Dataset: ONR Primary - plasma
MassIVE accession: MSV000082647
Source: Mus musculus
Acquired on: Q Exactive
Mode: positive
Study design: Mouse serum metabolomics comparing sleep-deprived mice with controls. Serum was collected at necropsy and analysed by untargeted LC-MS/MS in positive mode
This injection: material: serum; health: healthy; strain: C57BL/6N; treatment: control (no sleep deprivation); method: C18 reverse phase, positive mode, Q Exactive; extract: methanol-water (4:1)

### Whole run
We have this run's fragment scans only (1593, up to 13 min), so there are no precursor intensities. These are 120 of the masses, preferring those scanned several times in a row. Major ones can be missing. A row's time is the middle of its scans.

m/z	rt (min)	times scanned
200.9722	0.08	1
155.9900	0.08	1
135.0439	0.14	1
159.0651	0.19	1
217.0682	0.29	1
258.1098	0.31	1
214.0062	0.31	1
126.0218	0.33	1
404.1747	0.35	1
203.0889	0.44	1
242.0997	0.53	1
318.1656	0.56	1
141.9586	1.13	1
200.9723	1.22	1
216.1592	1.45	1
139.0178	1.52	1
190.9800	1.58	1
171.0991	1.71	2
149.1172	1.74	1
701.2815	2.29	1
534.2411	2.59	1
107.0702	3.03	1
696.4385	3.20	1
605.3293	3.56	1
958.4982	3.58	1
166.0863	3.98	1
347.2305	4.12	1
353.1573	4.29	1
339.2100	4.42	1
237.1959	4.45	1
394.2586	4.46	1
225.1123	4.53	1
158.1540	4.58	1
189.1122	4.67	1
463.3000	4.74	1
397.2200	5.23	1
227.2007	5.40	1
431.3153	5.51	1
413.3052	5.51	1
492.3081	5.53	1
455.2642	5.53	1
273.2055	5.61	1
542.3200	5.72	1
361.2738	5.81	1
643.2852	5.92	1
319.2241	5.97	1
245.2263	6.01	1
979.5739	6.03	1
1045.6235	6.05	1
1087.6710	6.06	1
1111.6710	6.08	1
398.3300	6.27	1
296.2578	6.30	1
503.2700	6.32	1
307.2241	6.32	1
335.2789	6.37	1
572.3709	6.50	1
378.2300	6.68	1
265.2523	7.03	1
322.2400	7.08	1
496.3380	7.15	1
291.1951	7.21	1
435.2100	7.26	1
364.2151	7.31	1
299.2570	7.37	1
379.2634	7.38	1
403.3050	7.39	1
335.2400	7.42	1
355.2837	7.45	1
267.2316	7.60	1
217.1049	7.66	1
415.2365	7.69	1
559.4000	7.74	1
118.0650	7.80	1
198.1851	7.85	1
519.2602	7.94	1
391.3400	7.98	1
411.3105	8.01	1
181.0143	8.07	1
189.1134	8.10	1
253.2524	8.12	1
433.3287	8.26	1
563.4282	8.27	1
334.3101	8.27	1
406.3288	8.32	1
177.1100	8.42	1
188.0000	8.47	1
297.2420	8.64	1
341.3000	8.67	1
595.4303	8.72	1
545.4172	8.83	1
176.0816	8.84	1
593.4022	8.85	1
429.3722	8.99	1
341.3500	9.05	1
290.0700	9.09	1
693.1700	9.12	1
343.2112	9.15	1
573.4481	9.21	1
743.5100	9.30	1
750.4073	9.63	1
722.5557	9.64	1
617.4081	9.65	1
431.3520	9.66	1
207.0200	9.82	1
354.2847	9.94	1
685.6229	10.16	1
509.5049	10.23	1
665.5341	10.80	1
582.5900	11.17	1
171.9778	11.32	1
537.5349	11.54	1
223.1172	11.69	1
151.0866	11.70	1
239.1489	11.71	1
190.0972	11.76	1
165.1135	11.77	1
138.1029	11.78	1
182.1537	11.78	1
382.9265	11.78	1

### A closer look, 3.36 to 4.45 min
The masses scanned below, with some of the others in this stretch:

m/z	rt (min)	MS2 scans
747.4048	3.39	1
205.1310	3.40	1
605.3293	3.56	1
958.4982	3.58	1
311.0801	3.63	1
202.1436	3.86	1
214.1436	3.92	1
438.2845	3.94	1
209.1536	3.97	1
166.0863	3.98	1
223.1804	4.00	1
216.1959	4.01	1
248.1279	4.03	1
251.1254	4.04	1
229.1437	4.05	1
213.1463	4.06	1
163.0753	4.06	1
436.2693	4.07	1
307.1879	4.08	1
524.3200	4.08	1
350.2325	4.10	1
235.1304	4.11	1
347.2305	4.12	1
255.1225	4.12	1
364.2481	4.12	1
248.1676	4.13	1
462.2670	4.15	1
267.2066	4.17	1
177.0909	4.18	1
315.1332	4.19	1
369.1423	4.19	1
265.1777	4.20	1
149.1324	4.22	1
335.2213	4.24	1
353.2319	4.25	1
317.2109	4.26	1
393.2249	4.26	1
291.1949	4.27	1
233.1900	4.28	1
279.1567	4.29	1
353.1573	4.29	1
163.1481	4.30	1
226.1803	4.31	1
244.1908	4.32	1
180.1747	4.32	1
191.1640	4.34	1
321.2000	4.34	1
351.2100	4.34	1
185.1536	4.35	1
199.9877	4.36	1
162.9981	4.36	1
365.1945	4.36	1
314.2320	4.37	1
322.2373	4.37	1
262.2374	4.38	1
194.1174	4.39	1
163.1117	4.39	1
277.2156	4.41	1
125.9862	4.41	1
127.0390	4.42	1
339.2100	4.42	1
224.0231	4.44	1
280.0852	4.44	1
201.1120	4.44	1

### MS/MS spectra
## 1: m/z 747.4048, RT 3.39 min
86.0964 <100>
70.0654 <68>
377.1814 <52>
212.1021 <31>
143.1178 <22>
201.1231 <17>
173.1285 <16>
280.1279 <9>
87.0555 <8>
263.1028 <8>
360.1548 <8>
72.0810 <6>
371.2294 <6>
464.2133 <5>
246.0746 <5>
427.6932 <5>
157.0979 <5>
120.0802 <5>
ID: Fragments with one fitting formula: 173.1285 C8H17N2O2+, 143.1178 C7H15N2O+, 120.0802 C8H10N+, 87.0555 C3H7N2O+, 86.0964 C5H12N+, 72.0810 C4H10N+, 70.0654 C4H8N+. No formula scored well. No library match.

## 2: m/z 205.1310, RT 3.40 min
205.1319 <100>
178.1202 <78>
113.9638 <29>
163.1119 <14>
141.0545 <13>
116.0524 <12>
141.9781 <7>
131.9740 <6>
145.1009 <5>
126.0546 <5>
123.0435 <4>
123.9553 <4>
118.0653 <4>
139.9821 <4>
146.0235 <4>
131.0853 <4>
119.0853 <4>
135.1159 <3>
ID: Composition C10H18N2NaO+; not identified further. This scan alone may not settle the call. (p = 0.93).
Assigned peaks: 205.1319: precursor; 178.1202: C9H17NNaO+; 135.1159: C10H15+; 131.0853: C10H11+; 119.0853: C9H11+; 118.0653: C8H8N+

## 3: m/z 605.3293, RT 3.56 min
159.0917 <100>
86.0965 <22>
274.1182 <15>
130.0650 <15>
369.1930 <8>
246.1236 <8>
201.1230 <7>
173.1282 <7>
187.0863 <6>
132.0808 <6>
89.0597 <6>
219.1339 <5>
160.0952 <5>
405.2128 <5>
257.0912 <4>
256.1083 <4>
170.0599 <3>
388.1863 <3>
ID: Ion C29H45N6O8+, likely [M+H]+ of C29H44N6O8; structure open. (p = 0.79).
Assigned peaks: 405.2128: C20H29N4O5+; 369.1930: C20H25N4O3+; 274.1182: C14H16N3O3+; 257.0912: C14H13N2O3+; 246.1236: C13H16N3O2+; 219.1339: C9H19N2O4+; 201.1230: C9H17N2O3+; 187.0863: C11H11N2O+; 173.1282: C8H17N2O2+; 159.0917: C10H11N2+; 132.0808: C9H10N+; 130.0650: C9H8N+; 86.0965: C5H12N+

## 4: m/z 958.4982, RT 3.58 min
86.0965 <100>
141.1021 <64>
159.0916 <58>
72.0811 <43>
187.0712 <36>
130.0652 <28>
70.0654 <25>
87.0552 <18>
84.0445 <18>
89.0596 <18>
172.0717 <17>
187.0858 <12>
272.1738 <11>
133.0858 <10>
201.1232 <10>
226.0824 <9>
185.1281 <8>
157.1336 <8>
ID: Fragments with one fitting formula: 172.0717 C6H10N3O3+, 159.0916 C10H11N2+, 157.1336 C8H17N2O+, 141.1021 C7H13N2O+, 133.0858 C6H13O3+, 130.0652 C9H8N+, 89.0596 C4H9O2+, 87.0552 C3H7N2O+, 86.0965 C5H12N+, 84.0445 C4H6NO+, 72.0811 C4H10N+, 70.0654 C4H8N+. No formula scored well. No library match.

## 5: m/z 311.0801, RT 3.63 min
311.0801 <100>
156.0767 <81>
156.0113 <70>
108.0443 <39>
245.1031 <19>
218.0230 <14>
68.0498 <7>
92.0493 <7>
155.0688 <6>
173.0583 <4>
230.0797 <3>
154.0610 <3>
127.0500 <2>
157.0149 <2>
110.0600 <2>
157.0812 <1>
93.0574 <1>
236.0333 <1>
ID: Neutral formula C12H14N4O4S ([M+H]+); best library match Sulfadimethoxine, SMILES COc1cc(NS(=O)(=O)c2ccc(N)cc2)nc(OC)n1. Isomers are not excluded.
Assigned peaks: 311.0801: precursor; 245.1031: C12H13N4O2+; 218.0230: C6H8N3O4S+; 156.0767: C6H10N3O2+; 156.0113: C6H6NO2S+; 154.0610: C6H8N3O2+; 127.0500: C5H7N2O2+; 110.0600: C6H8NO+; 108.0443: C6H6NO+; 92.0493: C6H6N+

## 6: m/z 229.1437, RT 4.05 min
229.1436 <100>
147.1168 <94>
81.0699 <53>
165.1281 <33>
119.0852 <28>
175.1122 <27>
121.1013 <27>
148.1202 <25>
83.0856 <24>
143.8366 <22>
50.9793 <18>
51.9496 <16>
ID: Probably FA 12:2;O2, C12H20O4, as [M+H]+. (p = 0.83).
Assigned peaks: 229.1436: precursor; 175.1122: C12H15O+; 165.1281: C11H17O+; 147.1168: C11H15+; 121.1013: C9H13+; 119.0852: C9H11+; 83.0856: C6H11+; 81.0699: C6H9+

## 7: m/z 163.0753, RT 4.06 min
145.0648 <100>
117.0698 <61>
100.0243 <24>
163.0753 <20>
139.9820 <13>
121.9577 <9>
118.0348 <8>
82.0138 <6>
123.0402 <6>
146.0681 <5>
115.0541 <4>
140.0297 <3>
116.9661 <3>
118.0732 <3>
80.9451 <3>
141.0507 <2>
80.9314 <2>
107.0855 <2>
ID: Composition C10H11O2+; not identified further. May be an in-source fragment. (p = 1.00).
Assigned peaks: 163.0753: precursor; 145.0648: C10H9O+; 117.0698: C9H9+

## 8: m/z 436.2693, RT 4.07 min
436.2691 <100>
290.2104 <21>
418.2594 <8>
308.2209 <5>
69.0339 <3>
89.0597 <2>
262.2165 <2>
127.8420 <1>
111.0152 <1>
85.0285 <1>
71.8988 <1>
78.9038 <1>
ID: Composition C24H38NO6+; not identified further. (p = 0.91).
Assigned peaks: 436.2691: precursor; 418.2594: C24H36NO5+; 308.2209: C18H30NO3+; 290.2104: C18H28NO2+; 262.2165: C17H28NO+; 85.0285: C4H5O2+; 69.0339: C4H5O+

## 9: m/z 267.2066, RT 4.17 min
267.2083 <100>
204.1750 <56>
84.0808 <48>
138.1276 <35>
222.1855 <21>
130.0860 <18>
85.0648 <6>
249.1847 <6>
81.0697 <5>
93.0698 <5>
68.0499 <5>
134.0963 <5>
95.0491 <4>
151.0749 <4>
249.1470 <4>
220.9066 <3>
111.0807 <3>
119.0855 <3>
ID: Mass differences fit CH3NO to 222.1855. Formula candidates: C15H27N2O2+, score 0.87. Under C15H27N2O2+: assigned product ions: 222.1855 C14H24NO+, 204.1750 C14H22N+, 151.0749 C9H11O2+, 138.1276 C9H16N+, 134.0963 C9H12N+, 130.0860 C6H12NO2+, 119.0855 C9H11+, 111.0807 C7H11O+, 95.0491 C6H7O+, 93.0698 C7H9+, 85.0648 C5H9O+, 84.0808 C5H10N+, 81.0697 C6H9+, 68.0499 C4H6N+. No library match.

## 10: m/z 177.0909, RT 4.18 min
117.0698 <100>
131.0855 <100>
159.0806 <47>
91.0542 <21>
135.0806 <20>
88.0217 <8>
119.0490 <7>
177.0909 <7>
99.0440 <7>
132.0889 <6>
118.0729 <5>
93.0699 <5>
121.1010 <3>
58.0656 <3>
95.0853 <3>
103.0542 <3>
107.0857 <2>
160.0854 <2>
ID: Ion C11H13O2+, likely [M+H]+ of C11H12O2; structure open. (p = 0.98).
Assigned peaks: 177.0909: precursor; 159.0806: C11H11O+; 135.0806: C9H11O+; 131.0855: C10H11+; 119.0490: C8H7O+; 117.0698: C9H9+; 99.0440: C5H7O2+; 93.0699: C7H9+; 91.0542: C7H7+

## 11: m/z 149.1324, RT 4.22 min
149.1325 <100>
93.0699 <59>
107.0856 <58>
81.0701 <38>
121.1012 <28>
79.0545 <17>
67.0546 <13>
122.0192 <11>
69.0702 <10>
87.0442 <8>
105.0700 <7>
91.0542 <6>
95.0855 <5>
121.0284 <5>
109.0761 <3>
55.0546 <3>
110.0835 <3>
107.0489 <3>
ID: Composition C11H17+; not identified further. (p = 1.00).
Assigned peaks: 149.1325: precursor; 121.1012: C9H13+; 107.0856: C8H11+; 105.0700: C8H9+; 95.0855: C7H11+; 93.0699: C7H9+; 91.0542: C7H7+; 81.0701: C6H9+; 79.0545: C6H7+; 69.0702: C5H9+; 67.0546: C5H7+; 55.0546: C4H7+

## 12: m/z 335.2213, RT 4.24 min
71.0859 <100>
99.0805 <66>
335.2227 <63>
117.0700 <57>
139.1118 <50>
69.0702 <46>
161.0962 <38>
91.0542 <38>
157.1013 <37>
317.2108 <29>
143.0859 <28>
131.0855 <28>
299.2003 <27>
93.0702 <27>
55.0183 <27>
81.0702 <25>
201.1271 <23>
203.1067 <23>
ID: Composition C20H31O4+; not identified further. (p = 1.00).
Assigned peaks: 335.2227: precursor; 317.2108: C20H29O3+; 299.2003: C20H27O2+; 203.1067: C13H15O2+; 201.1271: C14H17O+; 161.0962: C11H13O+; 157.1013: C12H13+; 143.0859: C11H11+; 139.1118: C9H15O+; 131.0855: C10H11+; 117.0700: C9H9+; 99.0805: C6H11O+; 93.0702: C7H9+; 91.0542: C7H7+; 81.0702: C6H9+; 71.0859: C5H11+; 69.0702: C5H9+; 55.0183: C3H3O+

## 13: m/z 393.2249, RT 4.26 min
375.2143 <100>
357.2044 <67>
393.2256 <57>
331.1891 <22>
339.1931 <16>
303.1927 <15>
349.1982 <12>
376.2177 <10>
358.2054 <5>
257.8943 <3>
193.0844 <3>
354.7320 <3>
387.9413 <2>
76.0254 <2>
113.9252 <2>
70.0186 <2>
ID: Tentatively TXB2, CCCCCC(O)C=CC1OC(O)CC(O)C1CC=CCCCC(=O)O (C20H34O6, [M+Na]+). (p = 0.53).
Assigned peaks: 393.2256: precursor; 375.2143: C20H32NaO5+; 349.1982: C18H30NaO5+; 303.1927: C17H28NaO3+
Candidates for C20H34O6 [M+Na]+, with the chance of each: TXB2, CCCCCC(O)C=CC1OC(O)CC(O)C1CC=CCCCC(=O)O: 53%; 6-keto-PGF1a, CCCCCC(O)C=CC1C(O)CC(O)C1CC(=O)CCCCC(=O)O: 8%; other: 39%

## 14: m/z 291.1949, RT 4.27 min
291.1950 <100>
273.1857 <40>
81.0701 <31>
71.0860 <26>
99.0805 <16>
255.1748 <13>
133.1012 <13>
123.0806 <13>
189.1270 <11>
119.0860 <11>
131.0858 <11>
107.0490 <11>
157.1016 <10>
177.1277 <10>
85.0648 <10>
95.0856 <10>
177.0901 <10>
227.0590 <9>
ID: Composition C18H27O3+; not identified further. (p = 0.99).
Assigned peaks: 291.1950: precursor; 273.1857: C18H25O2+; 255.1748: C18H23O+; 189.1270: C13H17O+; 177.1277: C12H17O+; 177.0901: C11H13O2+; 157.1016: C12H13+; 133.1012: C10H13+; 131.0858: C10H11+; 123.0806: C8H11O+; 119.0860: C9H11+; 107.0490: C7H7O+; 99.0805: C6H11O+; 95.0856: C7H11+; 85.0648: C5H9O+; 81.0701: C6H9+; 71.0860: C5H11+

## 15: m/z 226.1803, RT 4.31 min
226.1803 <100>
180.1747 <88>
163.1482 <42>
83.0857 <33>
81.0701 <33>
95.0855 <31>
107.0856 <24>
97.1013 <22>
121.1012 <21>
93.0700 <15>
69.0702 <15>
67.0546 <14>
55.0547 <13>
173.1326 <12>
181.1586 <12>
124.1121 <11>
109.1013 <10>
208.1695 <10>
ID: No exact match. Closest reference: FA 13:1;O2 ([M+H-H2O]+ 227.1642), shifted by -0.9840 (+HN -O). That gives C13H24NO2+. Reads as O replaced by NH (such as acid to amide). The link is tentative.
Assigned peaks: 226.1803: precursor; 181.1586: C12H21O+; 180.1747: C12H22N+; 163.1482: C12H19+; 124.1121: C8H14N+; 121.1012: C9H13+; 109.1013: C8H13+; 107.0856: C8H11+; 97.1013: C7H13+; 95.0855: C7H11+; 93.0700: C7H9+; 83.0857: C6H11+; 81.0701: C6H9+; 69.0702: C5H9+; 67.0546: C5H7+; 55.0547: C4H7+

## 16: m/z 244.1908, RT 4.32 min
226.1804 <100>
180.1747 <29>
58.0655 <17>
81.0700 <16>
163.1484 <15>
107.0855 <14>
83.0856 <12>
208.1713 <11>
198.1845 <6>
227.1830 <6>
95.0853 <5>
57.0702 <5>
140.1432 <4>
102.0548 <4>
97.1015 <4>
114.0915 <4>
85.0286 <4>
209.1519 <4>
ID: Ion C13H26NO3+, likely [M+H]+ of C13H25NO3; structure open. (p = 0.95).
Assigned peaks: 226.1804: C13H24NO2+; 198.1845: C12H24NO+; 180.1747: C12H22N+; 163.1484: C12H19+; 140.1432: C9H18N+; 114.0915: C6H12NO+; 107.0855: C8H11+; 102.0548: C4H8NO2+; 97.1015: C7H13+; 95.0853: C7H11+; 85.0286: C4H5O2+; 83.0856: C6H11+; 81.0700: C6H9+; 58.0655: C3H8N+; 57.0702: C4H9+
Candidates for C13H25NO3 [M+H]+, with the chance of each: 13-amino-13-oxotridecanoic acid, NC(=O)CCCCCCCCCCCC(=O)O (in silico): 21%; other: 79%

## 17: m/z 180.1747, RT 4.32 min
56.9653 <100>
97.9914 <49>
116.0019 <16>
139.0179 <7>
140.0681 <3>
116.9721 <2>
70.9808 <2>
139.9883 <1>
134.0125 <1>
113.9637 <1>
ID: Composition C12H22N+; not identified further. May be an in-source fragment. Much of the strong signal is not assigned to this ion.

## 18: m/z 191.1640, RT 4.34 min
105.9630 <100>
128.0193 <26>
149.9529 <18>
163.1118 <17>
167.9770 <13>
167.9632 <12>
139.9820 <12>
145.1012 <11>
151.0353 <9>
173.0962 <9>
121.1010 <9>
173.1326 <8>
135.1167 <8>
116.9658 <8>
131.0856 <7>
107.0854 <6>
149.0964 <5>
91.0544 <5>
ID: Best ion formula, uncertain: C10H23O3+. The call may need more than this one scan. Much of the strong signal is not assigned to this ion.

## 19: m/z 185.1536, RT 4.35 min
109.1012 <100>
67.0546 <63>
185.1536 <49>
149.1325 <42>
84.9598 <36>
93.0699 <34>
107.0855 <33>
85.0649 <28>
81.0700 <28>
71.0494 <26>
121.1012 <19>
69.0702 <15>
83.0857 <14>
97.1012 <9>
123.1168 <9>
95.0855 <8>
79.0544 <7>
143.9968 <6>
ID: Ion C11H21O2+, likely [M+H]+ of C11H20O2; structure open. (p = 0.88).
Assigned peaks: 185.1536: precursor; 149.1325: C11H17+; 123.1168: C9H15+; 121.1012: C9H13+; 109.1012: C8H13+; 107.0855: C8H11+; 97.1012: C7H13+; 95.0855: C7H11+; 93.0699: C7H9+; 85.0649: C5H9O+; 83.0857: C6H11+; 81.0700: C6H9+; 79.0544: C6H7+; 71.0494: C4H7O+; 69.0702: C5H9+; 67.0546: C5H7+

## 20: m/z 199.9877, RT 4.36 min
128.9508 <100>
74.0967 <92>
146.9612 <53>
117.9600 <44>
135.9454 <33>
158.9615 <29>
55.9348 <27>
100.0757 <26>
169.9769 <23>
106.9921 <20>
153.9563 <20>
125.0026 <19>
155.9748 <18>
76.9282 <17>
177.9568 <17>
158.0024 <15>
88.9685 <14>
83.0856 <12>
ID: Likely inorganic or metal-containing ion. (p = 0.80)

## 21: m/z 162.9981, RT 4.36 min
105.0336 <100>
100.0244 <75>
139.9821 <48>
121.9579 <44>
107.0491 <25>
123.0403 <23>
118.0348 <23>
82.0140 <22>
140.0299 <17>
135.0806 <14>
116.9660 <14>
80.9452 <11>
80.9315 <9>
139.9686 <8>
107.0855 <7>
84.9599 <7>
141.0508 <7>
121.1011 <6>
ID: Likely inorganic or metal-containing ion. This scan alone may not settle the call. (p = 0.78)

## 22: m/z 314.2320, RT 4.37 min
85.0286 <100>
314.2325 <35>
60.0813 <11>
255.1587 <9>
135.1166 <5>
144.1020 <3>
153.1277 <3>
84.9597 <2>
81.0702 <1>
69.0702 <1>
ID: CAR 10:1, C17H32NO4, [M]+ (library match).
Assigned peaks: 314.2325: precursor; 255.1587: C14H23O4+; 153.1277: C10H17O+; 135.1166: C10H15+; 85.0286: C4H5O2+; 60.0813: C3H10N+

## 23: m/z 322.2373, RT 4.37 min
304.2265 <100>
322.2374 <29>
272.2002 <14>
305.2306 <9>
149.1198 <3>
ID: Ion C19H32NO3+, likely [M+H]+ of C19H31NO3; structure open. (p = 0.99).
Assigned peaks: 322.2374: precursor; 304.2265: C19H30NO2+; 272.2002: C18H26NO+

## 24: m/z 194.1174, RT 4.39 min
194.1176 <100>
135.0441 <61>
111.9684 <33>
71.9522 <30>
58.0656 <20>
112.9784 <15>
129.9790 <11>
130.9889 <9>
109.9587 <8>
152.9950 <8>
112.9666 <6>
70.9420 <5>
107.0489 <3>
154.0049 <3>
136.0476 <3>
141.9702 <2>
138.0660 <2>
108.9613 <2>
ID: Ion C11H16NO2+, likely [M]+ of C11H16NO2; structure open.

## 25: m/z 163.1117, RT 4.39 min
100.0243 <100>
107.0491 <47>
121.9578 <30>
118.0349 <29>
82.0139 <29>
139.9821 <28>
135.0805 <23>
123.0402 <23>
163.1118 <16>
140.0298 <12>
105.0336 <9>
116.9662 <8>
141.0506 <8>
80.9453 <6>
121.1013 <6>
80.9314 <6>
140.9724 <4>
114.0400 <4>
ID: Best ion formula, uncertain: C11H15O+. Much of the strong signal is not assigned to this ion.

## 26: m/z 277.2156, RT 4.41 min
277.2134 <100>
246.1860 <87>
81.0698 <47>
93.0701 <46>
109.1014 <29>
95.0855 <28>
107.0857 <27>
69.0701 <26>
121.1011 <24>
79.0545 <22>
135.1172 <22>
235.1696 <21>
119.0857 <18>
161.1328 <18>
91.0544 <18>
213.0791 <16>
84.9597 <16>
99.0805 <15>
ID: Mass differences fit C3H6 to 235.1696. Fragments with one fitting formula: 161.1328 C12H17+, 135.1172 C10H15+, 121.1011 C9H13+, 119.0857 C9H11+, 109.1014 C8H13+, 107.0857 C8H11+, 99.0805 C6H11O+, 95.0855 C7H11+, 93.0701 C7H9+, 91.0544 C7H7+, 81.0698 C6H9+, 79.0545 C6H7+, 69.0701 C5H9+. No formula scored well. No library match.

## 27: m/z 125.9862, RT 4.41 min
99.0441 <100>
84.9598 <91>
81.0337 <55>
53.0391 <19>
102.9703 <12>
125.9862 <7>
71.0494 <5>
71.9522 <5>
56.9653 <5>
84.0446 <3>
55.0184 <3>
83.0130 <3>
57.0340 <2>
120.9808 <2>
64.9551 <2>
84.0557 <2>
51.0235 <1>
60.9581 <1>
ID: Likely inorganic or metal-containing ion. This scan alone may not settle the call. (p = 0.78)

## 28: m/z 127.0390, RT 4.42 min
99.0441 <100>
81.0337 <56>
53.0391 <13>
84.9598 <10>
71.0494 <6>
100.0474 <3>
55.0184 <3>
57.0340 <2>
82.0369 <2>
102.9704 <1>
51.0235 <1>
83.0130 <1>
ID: Composition C6H7O3+; not identified further. (p = 1.00).
Assigned peaks: 99.0441: C5H7O2+; 81.0337: C5H5O+; 71.0494: C4H7O+; 53.0391: C4H5+

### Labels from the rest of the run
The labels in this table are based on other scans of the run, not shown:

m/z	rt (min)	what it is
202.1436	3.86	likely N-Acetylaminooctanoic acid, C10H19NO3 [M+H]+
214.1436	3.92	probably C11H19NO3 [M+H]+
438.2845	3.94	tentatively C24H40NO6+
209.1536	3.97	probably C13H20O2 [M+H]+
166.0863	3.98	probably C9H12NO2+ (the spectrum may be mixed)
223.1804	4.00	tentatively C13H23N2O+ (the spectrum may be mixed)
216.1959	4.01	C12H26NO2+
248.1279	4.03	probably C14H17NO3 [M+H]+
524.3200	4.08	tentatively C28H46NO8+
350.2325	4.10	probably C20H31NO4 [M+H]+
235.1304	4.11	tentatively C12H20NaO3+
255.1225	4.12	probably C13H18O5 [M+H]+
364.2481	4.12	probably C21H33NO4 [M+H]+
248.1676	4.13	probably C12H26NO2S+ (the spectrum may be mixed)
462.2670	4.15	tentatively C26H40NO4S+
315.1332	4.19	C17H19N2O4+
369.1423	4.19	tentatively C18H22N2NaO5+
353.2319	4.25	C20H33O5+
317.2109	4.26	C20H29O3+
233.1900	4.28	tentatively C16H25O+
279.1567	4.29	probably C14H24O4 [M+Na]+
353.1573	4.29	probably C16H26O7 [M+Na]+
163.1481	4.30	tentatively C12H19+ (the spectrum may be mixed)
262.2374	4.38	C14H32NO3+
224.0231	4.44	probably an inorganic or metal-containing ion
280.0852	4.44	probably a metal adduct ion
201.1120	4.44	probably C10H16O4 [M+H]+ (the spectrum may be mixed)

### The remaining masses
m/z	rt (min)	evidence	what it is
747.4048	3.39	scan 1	unknown
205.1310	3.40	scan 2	probably C10H18N2NaO+
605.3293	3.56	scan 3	probably C29H44N6O8 [M+H]+
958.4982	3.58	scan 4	unknown
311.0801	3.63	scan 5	putatively Sulfadimethoxine, C12H14N4O4S [M+H]+, often an added standard
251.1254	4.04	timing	probably [M+Na]+ of the molecule that gives 229.1437 (likely FA 12:2;O2)
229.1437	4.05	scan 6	likely FA 12:2;O2, C12H20O4 [M+H]+
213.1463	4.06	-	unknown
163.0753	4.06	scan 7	C10H11O2+
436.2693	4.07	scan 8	C24H38NO6+
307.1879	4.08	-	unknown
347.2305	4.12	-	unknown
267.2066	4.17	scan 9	unknown
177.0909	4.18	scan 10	probably C11H12O2 [M+H]+
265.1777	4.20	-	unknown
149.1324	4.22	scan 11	C11H17+
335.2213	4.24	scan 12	C20H31O4+
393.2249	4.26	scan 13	tentatively TXB2, C20H34O6 [M+Na]+
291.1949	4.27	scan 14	C18H27O3+
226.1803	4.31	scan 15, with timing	probably [M+H-H2O]+ of the molecule that gives 244.1908 (C13H25NO3)
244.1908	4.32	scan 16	probably C13H25NO3 [M+H]+
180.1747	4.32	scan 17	probably C12H22N+ (the spectrum may be mixed)
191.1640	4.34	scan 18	tentatively C10H23O3+ (the spectrum may be mixed)
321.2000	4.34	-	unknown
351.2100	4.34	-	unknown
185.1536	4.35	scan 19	probably C11H20O2 [M+H]+
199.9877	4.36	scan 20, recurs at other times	probably an inorganic or metal-containing ion (perhaps background, or a peak's tail)
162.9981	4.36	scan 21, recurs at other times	probably an inorganic or metal-containing ion (perhaps background, or a peak's tail)
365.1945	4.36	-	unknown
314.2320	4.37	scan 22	putatively CAR 10:1, C17H32NO4 [M]+
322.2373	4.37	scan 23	probably C19H31NO3 [M+H]+
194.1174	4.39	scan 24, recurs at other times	probably C11H16NO2 [M]+ (perhaps background, or a peak's tail)
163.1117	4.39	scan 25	tentatively C11H15O+ (the spectrum may be mixed)
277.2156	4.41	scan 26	unknown
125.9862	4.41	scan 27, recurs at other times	probably an inorganic or metal-containing ion (perhaps background, or a peak's tail)
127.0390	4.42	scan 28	C6H7O3+
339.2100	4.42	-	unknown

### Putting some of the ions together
- At 4.05 min, 2 masses probably come from one molecule, likely FA 12:2;O2 (C12H20O4): 229.1437 [M+H]+ and 251.1254 [M+Na]+.
- At 4.32 min, 2 masses probably come from one molecule, C13H25NO3: 244.1908 [M+H]+ and 226.1803 [M+H-H2O]+.